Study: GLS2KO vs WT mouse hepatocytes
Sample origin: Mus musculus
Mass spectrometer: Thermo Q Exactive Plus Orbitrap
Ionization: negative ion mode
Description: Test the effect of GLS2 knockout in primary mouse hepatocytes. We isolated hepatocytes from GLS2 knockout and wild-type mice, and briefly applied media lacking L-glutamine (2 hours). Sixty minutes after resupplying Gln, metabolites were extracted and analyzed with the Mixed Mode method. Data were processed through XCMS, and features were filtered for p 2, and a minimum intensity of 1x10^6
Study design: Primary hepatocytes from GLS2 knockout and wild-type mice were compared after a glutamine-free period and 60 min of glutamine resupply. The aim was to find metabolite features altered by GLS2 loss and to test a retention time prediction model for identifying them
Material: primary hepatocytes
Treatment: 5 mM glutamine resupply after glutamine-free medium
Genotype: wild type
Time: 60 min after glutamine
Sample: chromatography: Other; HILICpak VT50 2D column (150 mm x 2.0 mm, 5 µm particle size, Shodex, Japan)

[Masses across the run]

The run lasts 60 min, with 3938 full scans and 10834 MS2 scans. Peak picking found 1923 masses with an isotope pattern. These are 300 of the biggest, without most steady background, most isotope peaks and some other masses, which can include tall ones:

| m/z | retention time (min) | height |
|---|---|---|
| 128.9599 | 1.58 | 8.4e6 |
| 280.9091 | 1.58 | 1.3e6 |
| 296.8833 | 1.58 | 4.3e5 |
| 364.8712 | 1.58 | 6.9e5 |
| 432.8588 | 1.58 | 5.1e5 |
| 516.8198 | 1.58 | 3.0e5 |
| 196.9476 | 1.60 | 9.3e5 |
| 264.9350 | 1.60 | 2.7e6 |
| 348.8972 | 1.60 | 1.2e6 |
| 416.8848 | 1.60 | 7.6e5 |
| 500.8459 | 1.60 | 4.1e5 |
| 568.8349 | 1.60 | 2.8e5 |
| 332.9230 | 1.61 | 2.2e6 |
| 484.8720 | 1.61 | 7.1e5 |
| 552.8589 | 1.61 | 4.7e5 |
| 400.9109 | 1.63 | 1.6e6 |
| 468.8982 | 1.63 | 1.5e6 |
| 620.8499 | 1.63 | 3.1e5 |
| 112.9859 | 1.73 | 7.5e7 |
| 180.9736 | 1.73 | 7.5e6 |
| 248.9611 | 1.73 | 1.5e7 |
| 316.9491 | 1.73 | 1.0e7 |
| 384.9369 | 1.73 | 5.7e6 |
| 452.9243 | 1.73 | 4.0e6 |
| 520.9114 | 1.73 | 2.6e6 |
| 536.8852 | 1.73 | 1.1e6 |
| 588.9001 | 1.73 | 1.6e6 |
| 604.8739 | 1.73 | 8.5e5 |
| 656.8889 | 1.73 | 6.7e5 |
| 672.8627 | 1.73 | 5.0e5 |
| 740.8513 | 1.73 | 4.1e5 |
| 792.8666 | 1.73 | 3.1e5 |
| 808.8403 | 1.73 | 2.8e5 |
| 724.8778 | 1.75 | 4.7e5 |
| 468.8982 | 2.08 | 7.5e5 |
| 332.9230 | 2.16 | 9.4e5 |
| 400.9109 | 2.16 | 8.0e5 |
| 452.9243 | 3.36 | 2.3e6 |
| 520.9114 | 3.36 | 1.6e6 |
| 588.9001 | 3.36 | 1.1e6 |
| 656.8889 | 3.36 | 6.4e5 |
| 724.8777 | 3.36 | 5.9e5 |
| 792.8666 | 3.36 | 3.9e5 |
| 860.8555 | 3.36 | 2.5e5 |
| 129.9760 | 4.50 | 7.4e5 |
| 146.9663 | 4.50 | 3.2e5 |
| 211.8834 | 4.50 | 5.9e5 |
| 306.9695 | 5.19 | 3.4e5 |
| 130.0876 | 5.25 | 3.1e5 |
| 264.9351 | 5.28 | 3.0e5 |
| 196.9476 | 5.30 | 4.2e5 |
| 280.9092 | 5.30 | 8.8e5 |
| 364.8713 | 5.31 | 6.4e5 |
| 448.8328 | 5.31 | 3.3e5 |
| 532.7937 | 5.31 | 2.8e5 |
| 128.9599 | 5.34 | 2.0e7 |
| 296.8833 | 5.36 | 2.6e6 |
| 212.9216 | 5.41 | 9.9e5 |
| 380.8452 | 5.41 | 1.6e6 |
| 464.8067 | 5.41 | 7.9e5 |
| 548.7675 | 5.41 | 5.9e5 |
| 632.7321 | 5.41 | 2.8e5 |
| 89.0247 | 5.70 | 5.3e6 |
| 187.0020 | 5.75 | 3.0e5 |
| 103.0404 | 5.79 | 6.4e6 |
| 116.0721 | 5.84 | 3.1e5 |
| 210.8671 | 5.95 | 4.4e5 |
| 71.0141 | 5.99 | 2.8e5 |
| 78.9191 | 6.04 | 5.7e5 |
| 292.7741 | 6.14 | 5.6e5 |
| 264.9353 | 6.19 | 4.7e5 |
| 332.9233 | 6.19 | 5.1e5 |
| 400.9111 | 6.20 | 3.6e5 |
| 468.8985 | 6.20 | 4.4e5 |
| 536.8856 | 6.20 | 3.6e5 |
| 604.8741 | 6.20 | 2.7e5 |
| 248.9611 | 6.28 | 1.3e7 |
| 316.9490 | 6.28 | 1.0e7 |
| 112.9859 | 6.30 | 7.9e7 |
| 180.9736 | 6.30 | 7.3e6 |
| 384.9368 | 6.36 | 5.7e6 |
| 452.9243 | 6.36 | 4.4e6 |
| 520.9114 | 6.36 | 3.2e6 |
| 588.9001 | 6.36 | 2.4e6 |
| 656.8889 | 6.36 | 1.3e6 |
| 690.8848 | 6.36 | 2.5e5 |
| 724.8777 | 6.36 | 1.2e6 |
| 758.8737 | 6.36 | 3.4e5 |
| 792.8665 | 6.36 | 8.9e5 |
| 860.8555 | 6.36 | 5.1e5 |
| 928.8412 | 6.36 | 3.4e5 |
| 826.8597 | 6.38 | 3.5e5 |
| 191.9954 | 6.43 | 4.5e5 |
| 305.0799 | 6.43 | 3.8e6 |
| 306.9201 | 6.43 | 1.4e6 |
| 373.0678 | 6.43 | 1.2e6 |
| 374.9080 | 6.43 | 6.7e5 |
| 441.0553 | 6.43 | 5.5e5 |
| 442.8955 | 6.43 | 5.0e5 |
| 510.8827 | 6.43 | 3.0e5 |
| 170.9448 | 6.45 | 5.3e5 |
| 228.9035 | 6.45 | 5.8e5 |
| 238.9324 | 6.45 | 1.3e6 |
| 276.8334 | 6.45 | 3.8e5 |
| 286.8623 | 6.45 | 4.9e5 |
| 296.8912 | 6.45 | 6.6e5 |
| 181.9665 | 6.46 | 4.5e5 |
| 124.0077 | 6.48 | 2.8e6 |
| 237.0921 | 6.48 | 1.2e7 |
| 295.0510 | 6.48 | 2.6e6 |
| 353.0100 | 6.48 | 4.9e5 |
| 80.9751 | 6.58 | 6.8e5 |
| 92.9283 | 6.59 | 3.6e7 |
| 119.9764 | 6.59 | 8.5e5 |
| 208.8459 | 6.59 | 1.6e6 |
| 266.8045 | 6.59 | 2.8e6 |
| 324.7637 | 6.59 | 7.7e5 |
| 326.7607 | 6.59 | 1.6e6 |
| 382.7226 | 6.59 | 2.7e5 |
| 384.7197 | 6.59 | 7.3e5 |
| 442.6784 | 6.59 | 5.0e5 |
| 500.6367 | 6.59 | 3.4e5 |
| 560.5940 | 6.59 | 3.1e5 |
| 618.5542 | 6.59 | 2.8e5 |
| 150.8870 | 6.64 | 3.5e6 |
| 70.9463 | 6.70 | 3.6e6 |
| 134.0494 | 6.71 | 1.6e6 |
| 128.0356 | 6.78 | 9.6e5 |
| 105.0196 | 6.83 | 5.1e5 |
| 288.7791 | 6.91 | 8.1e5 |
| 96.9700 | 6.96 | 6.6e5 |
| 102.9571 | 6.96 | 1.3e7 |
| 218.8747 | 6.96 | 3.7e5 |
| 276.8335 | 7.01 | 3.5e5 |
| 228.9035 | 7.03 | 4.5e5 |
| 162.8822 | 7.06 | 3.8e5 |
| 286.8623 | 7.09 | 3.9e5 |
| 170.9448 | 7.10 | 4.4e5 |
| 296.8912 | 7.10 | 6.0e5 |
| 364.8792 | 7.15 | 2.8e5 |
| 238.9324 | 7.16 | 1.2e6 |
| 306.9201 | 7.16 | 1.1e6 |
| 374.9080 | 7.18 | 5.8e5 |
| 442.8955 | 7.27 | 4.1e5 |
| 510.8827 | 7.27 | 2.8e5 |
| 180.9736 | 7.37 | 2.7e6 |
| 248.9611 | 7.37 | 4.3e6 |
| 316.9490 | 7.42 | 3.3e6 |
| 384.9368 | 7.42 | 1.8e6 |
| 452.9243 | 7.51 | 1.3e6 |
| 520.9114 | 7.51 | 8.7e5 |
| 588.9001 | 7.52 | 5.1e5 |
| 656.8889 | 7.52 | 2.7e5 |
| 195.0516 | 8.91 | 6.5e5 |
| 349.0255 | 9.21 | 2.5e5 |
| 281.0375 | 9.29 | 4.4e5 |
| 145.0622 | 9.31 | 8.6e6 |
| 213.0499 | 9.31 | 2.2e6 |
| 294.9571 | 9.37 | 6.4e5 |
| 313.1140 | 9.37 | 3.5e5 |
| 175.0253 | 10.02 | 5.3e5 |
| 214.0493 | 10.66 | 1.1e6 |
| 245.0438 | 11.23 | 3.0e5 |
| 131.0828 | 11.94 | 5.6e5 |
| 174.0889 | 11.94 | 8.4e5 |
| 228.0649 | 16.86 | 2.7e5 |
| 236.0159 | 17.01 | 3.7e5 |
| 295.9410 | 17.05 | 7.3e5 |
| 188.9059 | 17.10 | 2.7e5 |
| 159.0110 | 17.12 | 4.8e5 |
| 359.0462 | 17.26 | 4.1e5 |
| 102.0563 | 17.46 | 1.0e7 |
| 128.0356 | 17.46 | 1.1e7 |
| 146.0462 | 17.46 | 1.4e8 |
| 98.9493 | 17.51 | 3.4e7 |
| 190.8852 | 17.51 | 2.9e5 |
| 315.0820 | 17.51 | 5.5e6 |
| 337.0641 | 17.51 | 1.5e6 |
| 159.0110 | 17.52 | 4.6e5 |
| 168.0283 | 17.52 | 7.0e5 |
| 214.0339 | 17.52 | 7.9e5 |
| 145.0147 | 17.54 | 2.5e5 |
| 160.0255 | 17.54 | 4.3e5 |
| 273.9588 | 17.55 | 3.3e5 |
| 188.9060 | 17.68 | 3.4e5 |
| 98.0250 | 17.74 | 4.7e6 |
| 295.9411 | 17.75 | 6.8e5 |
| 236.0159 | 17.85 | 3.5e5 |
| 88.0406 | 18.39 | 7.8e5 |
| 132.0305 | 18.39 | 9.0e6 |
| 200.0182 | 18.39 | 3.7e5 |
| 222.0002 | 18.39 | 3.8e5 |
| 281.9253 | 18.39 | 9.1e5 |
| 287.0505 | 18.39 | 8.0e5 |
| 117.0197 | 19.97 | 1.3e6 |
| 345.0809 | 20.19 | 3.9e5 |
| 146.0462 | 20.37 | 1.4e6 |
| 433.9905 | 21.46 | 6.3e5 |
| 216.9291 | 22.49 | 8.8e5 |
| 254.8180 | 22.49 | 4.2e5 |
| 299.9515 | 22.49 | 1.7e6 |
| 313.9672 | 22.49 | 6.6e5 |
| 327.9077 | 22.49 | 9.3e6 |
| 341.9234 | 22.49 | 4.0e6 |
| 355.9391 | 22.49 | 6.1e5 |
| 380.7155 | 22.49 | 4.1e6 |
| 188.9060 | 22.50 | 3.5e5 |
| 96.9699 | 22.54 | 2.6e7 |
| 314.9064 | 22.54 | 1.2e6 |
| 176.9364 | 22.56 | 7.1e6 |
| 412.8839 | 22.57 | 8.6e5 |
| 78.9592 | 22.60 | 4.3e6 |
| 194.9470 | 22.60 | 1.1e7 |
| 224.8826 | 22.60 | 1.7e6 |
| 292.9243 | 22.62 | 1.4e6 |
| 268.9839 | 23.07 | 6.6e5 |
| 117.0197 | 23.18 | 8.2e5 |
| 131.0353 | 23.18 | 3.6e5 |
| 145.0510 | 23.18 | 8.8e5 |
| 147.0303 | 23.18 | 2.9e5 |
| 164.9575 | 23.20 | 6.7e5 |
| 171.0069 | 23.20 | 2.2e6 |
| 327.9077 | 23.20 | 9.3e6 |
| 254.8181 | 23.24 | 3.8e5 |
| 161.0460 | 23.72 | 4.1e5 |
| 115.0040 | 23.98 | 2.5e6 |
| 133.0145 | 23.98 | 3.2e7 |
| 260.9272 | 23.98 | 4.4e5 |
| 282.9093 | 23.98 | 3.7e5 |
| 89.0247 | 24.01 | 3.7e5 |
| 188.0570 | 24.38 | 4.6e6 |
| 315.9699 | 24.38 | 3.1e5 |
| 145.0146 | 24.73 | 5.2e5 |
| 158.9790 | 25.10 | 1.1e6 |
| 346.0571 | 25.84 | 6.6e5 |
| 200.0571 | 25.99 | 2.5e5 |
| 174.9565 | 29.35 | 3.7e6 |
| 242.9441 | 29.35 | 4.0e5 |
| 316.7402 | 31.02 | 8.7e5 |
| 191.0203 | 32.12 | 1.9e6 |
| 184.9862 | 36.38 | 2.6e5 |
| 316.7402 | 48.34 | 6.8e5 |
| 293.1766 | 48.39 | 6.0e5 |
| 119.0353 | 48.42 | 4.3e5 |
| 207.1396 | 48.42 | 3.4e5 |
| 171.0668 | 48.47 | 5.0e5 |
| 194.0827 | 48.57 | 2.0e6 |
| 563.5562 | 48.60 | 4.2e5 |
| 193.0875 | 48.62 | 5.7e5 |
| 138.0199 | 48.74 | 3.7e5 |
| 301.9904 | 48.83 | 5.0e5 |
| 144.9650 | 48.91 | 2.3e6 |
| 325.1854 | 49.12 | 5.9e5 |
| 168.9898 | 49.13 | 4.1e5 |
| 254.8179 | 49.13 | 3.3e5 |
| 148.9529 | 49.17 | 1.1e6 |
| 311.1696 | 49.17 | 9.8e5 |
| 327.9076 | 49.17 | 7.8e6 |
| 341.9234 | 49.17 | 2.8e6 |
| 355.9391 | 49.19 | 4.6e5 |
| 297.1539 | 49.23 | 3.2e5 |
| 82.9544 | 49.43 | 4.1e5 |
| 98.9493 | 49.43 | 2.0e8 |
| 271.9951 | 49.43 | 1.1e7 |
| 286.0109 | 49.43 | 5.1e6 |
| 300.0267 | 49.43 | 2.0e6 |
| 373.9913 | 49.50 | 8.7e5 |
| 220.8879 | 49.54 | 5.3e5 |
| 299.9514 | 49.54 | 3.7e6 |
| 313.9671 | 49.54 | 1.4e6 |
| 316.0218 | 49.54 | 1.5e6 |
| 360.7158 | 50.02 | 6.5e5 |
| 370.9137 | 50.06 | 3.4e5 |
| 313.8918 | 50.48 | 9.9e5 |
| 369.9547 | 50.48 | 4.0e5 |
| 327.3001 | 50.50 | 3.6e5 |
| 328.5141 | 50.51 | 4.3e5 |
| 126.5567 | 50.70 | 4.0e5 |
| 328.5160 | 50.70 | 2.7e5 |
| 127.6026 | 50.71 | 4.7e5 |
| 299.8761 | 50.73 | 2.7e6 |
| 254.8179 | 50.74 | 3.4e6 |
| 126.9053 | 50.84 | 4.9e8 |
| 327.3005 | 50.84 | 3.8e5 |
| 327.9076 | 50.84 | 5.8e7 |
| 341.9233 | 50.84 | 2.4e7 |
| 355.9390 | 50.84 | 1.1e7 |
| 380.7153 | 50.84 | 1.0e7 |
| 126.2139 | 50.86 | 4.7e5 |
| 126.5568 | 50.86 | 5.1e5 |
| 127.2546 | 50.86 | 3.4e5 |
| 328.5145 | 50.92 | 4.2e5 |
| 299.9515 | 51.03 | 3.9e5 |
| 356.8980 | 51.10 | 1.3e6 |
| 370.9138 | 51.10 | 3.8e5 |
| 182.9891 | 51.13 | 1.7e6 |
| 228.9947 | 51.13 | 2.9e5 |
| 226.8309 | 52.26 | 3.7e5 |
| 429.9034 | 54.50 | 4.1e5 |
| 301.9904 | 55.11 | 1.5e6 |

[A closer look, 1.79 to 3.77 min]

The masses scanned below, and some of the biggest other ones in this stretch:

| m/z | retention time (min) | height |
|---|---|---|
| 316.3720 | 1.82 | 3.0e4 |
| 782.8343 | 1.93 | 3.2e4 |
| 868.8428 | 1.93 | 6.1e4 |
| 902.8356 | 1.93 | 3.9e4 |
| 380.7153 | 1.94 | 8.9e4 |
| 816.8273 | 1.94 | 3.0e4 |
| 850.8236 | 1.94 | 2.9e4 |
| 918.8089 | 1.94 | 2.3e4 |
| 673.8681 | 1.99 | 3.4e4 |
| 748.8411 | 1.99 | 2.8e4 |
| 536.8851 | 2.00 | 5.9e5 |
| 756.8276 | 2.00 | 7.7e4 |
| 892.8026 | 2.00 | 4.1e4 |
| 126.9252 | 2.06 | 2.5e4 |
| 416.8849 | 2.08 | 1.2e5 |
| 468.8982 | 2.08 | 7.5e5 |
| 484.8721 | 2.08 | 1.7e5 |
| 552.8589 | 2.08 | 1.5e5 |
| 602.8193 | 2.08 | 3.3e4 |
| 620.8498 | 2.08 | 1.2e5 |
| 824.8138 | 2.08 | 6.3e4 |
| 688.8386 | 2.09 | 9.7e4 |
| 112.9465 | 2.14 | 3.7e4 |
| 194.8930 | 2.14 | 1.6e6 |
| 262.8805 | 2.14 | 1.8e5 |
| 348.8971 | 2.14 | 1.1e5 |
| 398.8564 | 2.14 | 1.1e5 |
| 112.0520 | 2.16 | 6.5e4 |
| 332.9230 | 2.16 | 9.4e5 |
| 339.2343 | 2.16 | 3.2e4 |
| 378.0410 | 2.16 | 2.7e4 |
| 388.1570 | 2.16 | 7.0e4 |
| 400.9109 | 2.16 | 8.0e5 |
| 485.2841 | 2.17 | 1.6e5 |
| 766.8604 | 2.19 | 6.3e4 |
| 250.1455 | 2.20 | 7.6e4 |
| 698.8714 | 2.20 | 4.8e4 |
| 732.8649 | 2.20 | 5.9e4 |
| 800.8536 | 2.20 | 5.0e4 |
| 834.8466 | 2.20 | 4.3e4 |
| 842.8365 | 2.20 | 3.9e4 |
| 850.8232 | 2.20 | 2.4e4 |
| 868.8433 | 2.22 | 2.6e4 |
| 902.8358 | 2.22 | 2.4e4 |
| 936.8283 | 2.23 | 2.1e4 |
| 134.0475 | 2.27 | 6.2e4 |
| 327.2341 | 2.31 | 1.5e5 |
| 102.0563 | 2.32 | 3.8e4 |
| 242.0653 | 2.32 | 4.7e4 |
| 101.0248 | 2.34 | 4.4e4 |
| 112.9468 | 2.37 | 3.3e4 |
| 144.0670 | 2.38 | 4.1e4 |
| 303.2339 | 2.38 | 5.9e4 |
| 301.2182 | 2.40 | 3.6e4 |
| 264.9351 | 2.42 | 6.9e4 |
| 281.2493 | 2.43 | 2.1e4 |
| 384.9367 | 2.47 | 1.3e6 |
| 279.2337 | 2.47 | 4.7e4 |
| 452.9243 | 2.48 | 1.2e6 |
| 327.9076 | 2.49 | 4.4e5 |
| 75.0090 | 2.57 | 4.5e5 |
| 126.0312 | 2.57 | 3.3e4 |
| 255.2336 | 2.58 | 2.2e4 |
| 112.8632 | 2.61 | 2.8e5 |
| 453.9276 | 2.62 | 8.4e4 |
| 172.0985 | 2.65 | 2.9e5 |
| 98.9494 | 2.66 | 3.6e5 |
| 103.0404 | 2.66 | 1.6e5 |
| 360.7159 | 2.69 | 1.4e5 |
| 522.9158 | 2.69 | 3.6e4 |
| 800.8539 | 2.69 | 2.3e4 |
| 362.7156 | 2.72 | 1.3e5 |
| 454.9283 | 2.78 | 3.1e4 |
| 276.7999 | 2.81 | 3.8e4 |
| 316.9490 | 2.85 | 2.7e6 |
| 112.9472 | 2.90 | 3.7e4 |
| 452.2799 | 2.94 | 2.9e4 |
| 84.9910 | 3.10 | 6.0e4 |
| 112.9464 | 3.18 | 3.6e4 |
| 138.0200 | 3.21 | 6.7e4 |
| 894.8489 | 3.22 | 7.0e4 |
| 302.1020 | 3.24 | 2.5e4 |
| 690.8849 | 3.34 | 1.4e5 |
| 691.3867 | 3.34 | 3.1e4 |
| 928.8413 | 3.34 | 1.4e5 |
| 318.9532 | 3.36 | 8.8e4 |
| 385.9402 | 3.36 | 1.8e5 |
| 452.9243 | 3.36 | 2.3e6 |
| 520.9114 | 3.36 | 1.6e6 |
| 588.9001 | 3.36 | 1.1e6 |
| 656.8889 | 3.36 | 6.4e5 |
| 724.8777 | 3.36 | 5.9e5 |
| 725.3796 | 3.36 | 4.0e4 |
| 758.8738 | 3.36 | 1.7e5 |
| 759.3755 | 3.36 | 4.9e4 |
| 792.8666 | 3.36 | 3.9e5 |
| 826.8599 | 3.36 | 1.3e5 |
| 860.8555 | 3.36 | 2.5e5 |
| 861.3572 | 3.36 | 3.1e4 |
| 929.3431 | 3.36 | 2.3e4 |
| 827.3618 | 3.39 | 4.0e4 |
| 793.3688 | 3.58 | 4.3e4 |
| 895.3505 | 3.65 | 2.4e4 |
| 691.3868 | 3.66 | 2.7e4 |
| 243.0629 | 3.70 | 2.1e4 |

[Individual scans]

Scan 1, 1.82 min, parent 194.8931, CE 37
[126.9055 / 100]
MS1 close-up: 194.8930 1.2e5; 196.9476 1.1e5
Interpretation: Reads as inorganic or metal-containing ion.

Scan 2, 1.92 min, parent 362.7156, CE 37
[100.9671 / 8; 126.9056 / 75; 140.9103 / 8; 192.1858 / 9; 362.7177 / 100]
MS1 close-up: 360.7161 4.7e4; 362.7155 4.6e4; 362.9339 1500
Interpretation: Reads as inorganic or metal-containing ion.

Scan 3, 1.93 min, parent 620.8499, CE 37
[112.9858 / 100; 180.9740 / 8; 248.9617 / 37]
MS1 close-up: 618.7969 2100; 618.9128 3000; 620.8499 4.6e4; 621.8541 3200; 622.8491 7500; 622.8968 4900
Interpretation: Reads as inorganic or metal-containing ion.

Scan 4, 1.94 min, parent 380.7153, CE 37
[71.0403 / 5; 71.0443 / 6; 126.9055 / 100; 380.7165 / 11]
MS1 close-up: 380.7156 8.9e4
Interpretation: Reads as inorganic or metal-containing ion.

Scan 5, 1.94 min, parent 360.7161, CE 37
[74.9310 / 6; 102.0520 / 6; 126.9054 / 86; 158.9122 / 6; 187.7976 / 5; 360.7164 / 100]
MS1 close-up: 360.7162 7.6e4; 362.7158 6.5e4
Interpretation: Reads as inorganic or metal-containing ion.

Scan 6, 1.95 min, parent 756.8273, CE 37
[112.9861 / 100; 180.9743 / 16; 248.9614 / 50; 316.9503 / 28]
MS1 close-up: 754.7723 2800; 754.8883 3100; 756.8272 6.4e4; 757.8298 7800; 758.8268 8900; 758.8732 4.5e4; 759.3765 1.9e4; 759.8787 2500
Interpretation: Probably not a sample metabolite as such: salt cluster ion, C11H11O22Na8K2-.

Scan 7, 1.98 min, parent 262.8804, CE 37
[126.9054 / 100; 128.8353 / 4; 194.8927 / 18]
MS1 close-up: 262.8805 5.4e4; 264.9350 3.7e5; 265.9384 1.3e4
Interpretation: Reads as inorganic or metal-containing ion.

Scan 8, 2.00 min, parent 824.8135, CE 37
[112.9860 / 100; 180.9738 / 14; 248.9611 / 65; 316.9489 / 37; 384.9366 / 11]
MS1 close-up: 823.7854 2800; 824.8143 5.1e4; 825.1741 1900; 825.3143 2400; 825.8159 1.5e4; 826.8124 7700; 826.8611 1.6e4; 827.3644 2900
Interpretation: Probably not a sample metabolite as such: salt cluster ion, C12H12O24Na9K2-.

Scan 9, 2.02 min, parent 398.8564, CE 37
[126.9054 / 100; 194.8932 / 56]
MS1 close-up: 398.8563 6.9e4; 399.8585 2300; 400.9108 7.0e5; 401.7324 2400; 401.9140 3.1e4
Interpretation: Reads as inorganic or metal-containing ion.

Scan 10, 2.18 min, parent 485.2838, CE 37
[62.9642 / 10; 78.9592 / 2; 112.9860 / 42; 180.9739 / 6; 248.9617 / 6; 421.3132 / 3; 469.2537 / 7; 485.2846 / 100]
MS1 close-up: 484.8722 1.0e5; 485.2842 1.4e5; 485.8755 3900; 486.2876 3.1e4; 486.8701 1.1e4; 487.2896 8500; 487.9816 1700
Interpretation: Likely formula C29H43O4P ([M-H]-, ion C29H42O4P-).

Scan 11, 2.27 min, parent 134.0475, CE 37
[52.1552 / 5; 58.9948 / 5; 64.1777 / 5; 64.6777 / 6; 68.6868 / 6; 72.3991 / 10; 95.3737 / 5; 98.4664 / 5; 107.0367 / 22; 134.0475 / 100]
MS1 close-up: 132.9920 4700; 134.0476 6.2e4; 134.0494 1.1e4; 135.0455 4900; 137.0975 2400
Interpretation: Precursor loses HCN to 107.0367. The ion is C5H4N5-. A better scan would help confirm this.

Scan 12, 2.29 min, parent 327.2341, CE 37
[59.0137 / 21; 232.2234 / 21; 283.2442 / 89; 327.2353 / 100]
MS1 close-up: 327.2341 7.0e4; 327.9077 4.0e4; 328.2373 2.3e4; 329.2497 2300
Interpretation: Precursor loses CO2 to 283.2442. Fragment formulas: 283.2442 C21H31-, 59.0137 C2H3O2-. Tentatively the lipid FA 22:6 (C22H32O2, [M-H]-).

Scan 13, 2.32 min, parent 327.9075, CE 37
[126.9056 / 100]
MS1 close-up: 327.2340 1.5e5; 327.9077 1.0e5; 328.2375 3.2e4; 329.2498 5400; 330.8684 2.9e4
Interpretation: Reads as inorganic or metal-containing ion.

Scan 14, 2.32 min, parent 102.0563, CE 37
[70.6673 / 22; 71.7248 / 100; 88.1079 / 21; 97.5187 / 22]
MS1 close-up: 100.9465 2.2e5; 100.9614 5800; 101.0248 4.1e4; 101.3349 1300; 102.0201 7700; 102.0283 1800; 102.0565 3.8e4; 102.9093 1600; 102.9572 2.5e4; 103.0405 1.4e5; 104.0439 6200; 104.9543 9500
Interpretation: Tentative composition C4H8NO2-. Possibly formed in the source. Much of the strong signal is not assigned to this ion.

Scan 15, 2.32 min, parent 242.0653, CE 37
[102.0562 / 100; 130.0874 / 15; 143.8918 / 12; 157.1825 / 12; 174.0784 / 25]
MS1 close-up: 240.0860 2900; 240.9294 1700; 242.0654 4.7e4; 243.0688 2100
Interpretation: Not annotated.

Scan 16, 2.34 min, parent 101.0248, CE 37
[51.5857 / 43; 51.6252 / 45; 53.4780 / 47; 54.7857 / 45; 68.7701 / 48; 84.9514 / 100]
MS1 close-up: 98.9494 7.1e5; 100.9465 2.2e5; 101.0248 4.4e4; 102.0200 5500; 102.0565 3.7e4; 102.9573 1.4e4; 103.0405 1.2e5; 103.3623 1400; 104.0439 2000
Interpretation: The ion is C4H5O3-. A better scan would help confirm this. The spectrum may be mixed.

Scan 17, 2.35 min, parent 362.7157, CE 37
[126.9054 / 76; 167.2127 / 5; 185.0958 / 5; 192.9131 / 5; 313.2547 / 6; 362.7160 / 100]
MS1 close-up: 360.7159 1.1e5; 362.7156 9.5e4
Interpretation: Reads as inorganic or metal-containing ion.

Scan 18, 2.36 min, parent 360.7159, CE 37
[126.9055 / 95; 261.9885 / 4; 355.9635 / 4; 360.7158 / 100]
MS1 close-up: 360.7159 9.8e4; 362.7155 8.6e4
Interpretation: Reads as inorganic or metal-containing ion.

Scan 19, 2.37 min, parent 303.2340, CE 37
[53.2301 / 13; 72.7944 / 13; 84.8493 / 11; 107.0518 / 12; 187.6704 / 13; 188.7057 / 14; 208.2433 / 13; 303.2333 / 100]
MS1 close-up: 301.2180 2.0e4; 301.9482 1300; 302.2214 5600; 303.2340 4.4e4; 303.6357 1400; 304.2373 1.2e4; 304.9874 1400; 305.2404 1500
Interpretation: Tentative composition C20H31O2-. A better scan would help confirm this.

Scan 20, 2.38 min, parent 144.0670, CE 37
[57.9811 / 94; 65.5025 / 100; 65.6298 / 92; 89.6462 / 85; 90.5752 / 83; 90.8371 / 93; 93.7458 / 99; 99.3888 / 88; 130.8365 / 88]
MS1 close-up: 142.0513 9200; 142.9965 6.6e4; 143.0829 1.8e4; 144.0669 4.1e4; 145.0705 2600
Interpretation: The ion is C6H10NO3-. A better scan would help confirm this. Much of the strong signal is not assigned to this ion.

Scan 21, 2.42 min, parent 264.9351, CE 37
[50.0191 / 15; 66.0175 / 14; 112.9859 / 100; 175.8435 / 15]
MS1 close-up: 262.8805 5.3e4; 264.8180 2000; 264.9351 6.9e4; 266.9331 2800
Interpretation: Reads as inorganic or metal-containing ion.

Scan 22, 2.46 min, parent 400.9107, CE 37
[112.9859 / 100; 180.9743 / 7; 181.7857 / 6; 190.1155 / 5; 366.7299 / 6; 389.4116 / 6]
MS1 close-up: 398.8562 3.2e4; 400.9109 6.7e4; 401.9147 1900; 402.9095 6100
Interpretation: Reads as inorganic or metal-containing ion.

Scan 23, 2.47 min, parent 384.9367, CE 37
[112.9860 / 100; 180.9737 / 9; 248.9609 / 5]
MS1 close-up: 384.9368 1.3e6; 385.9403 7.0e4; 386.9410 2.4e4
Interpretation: Probably not a sample metabolite as such: salt cluster ion, C6O6F9Na2-.

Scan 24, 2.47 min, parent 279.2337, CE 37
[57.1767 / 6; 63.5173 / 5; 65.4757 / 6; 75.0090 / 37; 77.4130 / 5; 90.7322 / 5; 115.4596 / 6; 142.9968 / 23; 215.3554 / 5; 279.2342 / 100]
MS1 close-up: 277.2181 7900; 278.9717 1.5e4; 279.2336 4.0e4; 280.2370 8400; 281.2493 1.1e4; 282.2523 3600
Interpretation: Tentative composition C18H31O2-. A better scan would help confirm this.

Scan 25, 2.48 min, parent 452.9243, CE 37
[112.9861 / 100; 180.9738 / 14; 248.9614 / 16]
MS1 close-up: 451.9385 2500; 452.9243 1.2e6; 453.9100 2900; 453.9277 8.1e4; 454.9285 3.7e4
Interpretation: Reads as inorganic or metal-containing ion.

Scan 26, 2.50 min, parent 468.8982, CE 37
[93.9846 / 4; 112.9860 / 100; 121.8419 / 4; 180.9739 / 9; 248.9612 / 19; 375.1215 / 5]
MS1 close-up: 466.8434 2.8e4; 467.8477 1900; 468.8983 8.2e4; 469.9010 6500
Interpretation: Probably not a sample metabolite as such: salt cluster ion, C7H3O10F6Na3K-.

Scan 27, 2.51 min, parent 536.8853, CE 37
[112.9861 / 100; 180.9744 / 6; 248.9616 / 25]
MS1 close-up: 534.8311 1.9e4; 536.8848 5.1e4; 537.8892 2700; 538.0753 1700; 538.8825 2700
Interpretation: Reads as inorganic or metal-containing ion.

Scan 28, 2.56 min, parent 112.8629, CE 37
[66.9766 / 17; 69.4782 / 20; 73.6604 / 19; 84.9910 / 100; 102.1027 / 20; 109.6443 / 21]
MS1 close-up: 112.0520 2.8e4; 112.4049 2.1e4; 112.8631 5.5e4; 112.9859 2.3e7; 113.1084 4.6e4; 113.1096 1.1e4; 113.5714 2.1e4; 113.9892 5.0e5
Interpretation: Reads as inorganic or metal-containing ion. A better scan would help confirm this. The spectrum may be mixed.

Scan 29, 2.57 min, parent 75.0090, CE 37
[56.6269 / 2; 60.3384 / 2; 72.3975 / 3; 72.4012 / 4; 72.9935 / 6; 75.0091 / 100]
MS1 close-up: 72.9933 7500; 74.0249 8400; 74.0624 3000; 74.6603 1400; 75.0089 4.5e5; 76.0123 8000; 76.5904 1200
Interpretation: The ion is C2H3O3-. Possibly formed in the source.

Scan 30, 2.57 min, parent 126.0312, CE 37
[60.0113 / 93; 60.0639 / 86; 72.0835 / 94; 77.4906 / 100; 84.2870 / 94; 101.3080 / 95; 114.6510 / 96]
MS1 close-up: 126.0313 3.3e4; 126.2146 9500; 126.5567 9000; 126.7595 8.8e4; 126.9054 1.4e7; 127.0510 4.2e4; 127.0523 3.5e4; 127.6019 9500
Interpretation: Tentative composition C4H4N3O2-. Much of the strong signal is not assigned to this ion.

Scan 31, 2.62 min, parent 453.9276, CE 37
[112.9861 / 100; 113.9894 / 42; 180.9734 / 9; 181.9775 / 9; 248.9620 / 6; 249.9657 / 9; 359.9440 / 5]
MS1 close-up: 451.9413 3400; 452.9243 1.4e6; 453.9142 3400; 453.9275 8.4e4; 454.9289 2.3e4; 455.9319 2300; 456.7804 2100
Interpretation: Reads as inorganic or metal-containing ion.

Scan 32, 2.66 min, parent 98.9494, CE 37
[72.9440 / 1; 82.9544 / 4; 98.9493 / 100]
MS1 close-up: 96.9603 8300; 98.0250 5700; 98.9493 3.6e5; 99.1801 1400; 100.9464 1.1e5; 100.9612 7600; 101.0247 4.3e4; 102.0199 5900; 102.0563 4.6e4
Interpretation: Reads as inorganic or metal-containing ion.

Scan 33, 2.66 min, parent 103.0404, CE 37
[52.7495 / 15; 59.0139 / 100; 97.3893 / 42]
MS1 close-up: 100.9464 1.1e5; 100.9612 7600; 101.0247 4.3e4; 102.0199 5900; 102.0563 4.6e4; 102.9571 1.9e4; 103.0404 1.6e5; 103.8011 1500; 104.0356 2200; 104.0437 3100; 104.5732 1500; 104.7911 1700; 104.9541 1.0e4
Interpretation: The ion is C4H7O3-. A better scan would help confirm this.

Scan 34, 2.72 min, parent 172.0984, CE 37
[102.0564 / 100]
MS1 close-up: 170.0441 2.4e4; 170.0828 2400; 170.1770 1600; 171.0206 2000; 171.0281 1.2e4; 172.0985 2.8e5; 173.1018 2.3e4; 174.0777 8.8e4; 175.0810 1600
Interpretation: Likely formula C8H15NO3 ([M-H]-, ion C8H14NO3-). Class: Carboxylic acids and derivatives. A better scan would help confirm this.

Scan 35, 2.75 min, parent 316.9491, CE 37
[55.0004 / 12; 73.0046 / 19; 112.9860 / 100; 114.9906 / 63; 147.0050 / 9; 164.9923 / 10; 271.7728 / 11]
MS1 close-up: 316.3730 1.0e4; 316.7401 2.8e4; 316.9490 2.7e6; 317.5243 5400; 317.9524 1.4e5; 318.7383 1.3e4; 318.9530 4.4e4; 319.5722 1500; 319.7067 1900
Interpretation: Reads as inorganic or metal-containing ion. A better scan would help confirm this.

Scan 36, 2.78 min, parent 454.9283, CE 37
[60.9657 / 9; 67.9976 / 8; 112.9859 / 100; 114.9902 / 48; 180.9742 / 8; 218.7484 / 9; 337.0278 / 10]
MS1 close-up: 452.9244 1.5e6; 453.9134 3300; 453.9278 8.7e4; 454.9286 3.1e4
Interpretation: Reads as inorganic or metal-containing ion.

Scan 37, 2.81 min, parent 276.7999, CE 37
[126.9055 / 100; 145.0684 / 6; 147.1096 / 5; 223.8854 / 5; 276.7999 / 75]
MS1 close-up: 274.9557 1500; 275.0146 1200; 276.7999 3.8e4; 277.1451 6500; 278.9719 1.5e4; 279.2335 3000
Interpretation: Reads as inorganic or metal-containing ion.

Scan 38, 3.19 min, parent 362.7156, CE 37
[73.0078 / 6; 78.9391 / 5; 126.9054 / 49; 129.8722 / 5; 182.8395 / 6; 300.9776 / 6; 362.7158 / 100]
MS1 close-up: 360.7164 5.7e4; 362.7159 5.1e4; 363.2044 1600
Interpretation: Reads as inorganic or metal-containing ion.

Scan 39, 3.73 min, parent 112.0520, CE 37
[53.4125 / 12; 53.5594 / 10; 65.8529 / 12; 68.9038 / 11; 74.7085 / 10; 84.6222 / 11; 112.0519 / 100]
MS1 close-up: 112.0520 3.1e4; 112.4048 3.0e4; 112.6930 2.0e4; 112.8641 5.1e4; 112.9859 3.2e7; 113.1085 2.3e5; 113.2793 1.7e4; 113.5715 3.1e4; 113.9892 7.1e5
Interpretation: The ion is C4H6N3O-. A better scan would help confirm this. The spectrum may be mixed.

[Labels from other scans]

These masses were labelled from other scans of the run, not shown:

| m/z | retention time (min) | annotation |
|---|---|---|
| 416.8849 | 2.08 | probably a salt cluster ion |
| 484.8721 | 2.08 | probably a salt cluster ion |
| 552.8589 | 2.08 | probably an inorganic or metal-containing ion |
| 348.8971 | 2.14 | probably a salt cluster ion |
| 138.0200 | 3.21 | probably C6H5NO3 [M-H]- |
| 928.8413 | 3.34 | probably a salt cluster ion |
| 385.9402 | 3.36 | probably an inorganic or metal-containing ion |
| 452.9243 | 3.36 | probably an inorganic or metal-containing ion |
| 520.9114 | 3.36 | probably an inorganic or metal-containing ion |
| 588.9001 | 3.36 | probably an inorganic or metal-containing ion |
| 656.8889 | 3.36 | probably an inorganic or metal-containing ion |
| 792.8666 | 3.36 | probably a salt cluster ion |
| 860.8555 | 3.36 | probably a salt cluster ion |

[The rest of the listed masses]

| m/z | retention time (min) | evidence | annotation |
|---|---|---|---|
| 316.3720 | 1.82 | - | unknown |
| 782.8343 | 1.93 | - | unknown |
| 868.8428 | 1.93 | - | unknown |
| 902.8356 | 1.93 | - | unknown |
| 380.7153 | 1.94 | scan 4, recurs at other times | probably an inorganic or metal-containing ion (perhaps background, or a peak's tail) |
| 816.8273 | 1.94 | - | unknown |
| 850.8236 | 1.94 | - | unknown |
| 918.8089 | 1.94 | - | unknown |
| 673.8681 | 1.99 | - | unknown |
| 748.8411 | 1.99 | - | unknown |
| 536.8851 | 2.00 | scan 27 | probably an inorganic or metal-containing ion |
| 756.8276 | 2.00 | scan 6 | probably a salt cluster ion |
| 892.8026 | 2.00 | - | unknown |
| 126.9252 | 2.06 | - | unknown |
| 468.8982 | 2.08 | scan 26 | probably a salt cluster ion |
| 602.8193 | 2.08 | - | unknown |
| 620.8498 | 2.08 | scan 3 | probably an inorganic or metal-containing ion |
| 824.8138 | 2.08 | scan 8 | probably a salt cluster ion |
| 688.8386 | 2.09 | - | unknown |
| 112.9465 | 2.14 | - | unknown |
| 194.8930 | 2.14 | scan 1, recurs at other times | probably an inorganic or metal-containing ion (perhaps background, or a peak's tail) |
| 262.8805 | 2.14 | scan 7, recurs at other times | probably an inorganic or metal-containing ion (perhaps background, or a peak's tail) |
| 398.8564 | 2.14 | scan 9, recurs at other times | probably an inorganic or metal-containing ion (perhaps background, or a peak's tail) |
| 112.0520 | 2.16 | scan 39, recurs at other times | probably C4H6N3O- (the spectrum may be mixed) (perhaps background, or a peak's tail) |
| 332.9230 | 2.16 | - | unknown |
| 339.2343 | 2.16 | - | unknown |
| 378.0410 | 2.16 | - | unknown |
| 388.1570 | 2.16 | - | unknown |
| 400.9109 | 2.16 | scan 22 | probably an inorganic or metal-containing ion |
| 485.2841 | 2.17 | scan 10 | probably C29H43O4P [M-H]- |
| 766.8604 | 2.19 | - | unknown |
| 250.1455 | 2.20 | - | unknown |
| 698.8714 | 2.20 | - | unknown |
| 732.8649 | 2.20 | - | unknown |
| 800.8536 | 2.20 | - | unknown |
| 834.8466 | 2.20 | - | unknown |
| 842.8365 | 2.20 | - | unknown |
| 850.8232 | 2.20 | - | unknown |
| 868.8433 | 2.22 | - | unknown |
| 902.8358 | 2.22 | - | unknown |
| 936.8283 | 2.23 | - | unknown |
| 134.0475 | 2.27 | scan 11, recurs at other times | probably C5H4N5- (perhaps background, or a peak's tail) |
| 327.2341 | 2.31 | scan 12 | tentatively FA 22:6, C22H32O2 [M-H]- |
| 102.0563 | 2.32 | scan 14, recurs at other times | tentatively C4H8NO2- (the spectrum may be mixed) (perhaps background, or a peak's tail) |
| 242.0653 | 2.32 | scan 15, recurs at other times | unknown (perhaps background, or a peak's tail) |
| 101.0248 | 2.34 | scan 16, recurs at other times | probably C4H5O3- (the spectrum may be mixed) (perhaps background, or a peak's tail) |
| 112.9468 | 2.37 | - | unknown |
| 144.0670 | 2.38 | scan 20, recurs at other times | probably C6H10NO3- (the spectrum may be mixed) (perhaps background, or a peak's tail) |
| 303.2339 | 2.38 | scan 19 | tentatively C20H31O2- |
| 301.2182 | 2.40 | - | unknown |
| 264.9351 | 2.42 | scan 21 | probably an inorganic or metal-containing ion |
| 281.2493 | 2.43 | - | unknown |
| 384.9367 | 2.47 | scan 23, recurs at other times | probably a salt cluster ion (perhaps background, or a peak's tail) |
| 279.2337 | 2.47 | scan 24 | tentatively C18H31O2- |
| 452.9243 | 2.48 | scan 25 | probably an inorganic or metal-containing ion |
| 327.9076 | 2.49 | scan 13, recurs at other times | probably an inorganic or metal-containing ion (perhaps background, or a peak's tail) |
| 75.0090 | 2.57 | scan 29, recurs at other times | probably C2H3O3- (perhaps background, or a peak's tail) |
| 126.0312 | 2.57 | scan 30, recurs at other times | tentatively C4H4N3O2- (the spectrum may be mixed) (perhaps background, or a peak's tail) |
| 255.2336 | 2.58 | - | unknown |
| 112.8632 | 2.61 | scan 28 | probably an inorganic or metal-containing ion |
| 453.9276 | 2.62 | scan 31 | probably an inorganic or metal-containing ion |
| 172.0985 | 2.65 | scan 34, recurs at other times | probably C8H15NO3 [M-H]- (perhaps background, or a peak's tail) |
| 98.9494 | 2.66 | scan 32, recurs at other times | probably an inorganic or metal-containing ion (perhaps background, or a peak's tail) |
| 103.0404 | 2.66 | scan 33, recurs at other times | probably C4H7O3- (perhaps background, or a peak's tail) |
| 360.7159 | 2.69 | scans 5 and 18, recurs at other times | probably an inorganic or metal-containing ion (perhaps background, or a peak's tail) |
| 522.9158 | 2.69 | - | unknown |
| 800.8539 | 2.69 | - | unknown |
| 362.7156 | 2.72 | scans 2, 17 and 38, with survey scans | probably an isotope peak of 360.7159 |
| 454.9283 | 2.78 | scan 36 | probably an inorganic or metal-containing ion |
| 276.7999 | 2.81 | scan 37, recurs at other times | probably an inorganic or metal-containing ion (perhaps background, or a peak's tail) |
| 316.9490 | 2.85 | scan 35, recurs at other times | probably an inorganic or metal-containing ion (perhaps background, or a peak's tail) |
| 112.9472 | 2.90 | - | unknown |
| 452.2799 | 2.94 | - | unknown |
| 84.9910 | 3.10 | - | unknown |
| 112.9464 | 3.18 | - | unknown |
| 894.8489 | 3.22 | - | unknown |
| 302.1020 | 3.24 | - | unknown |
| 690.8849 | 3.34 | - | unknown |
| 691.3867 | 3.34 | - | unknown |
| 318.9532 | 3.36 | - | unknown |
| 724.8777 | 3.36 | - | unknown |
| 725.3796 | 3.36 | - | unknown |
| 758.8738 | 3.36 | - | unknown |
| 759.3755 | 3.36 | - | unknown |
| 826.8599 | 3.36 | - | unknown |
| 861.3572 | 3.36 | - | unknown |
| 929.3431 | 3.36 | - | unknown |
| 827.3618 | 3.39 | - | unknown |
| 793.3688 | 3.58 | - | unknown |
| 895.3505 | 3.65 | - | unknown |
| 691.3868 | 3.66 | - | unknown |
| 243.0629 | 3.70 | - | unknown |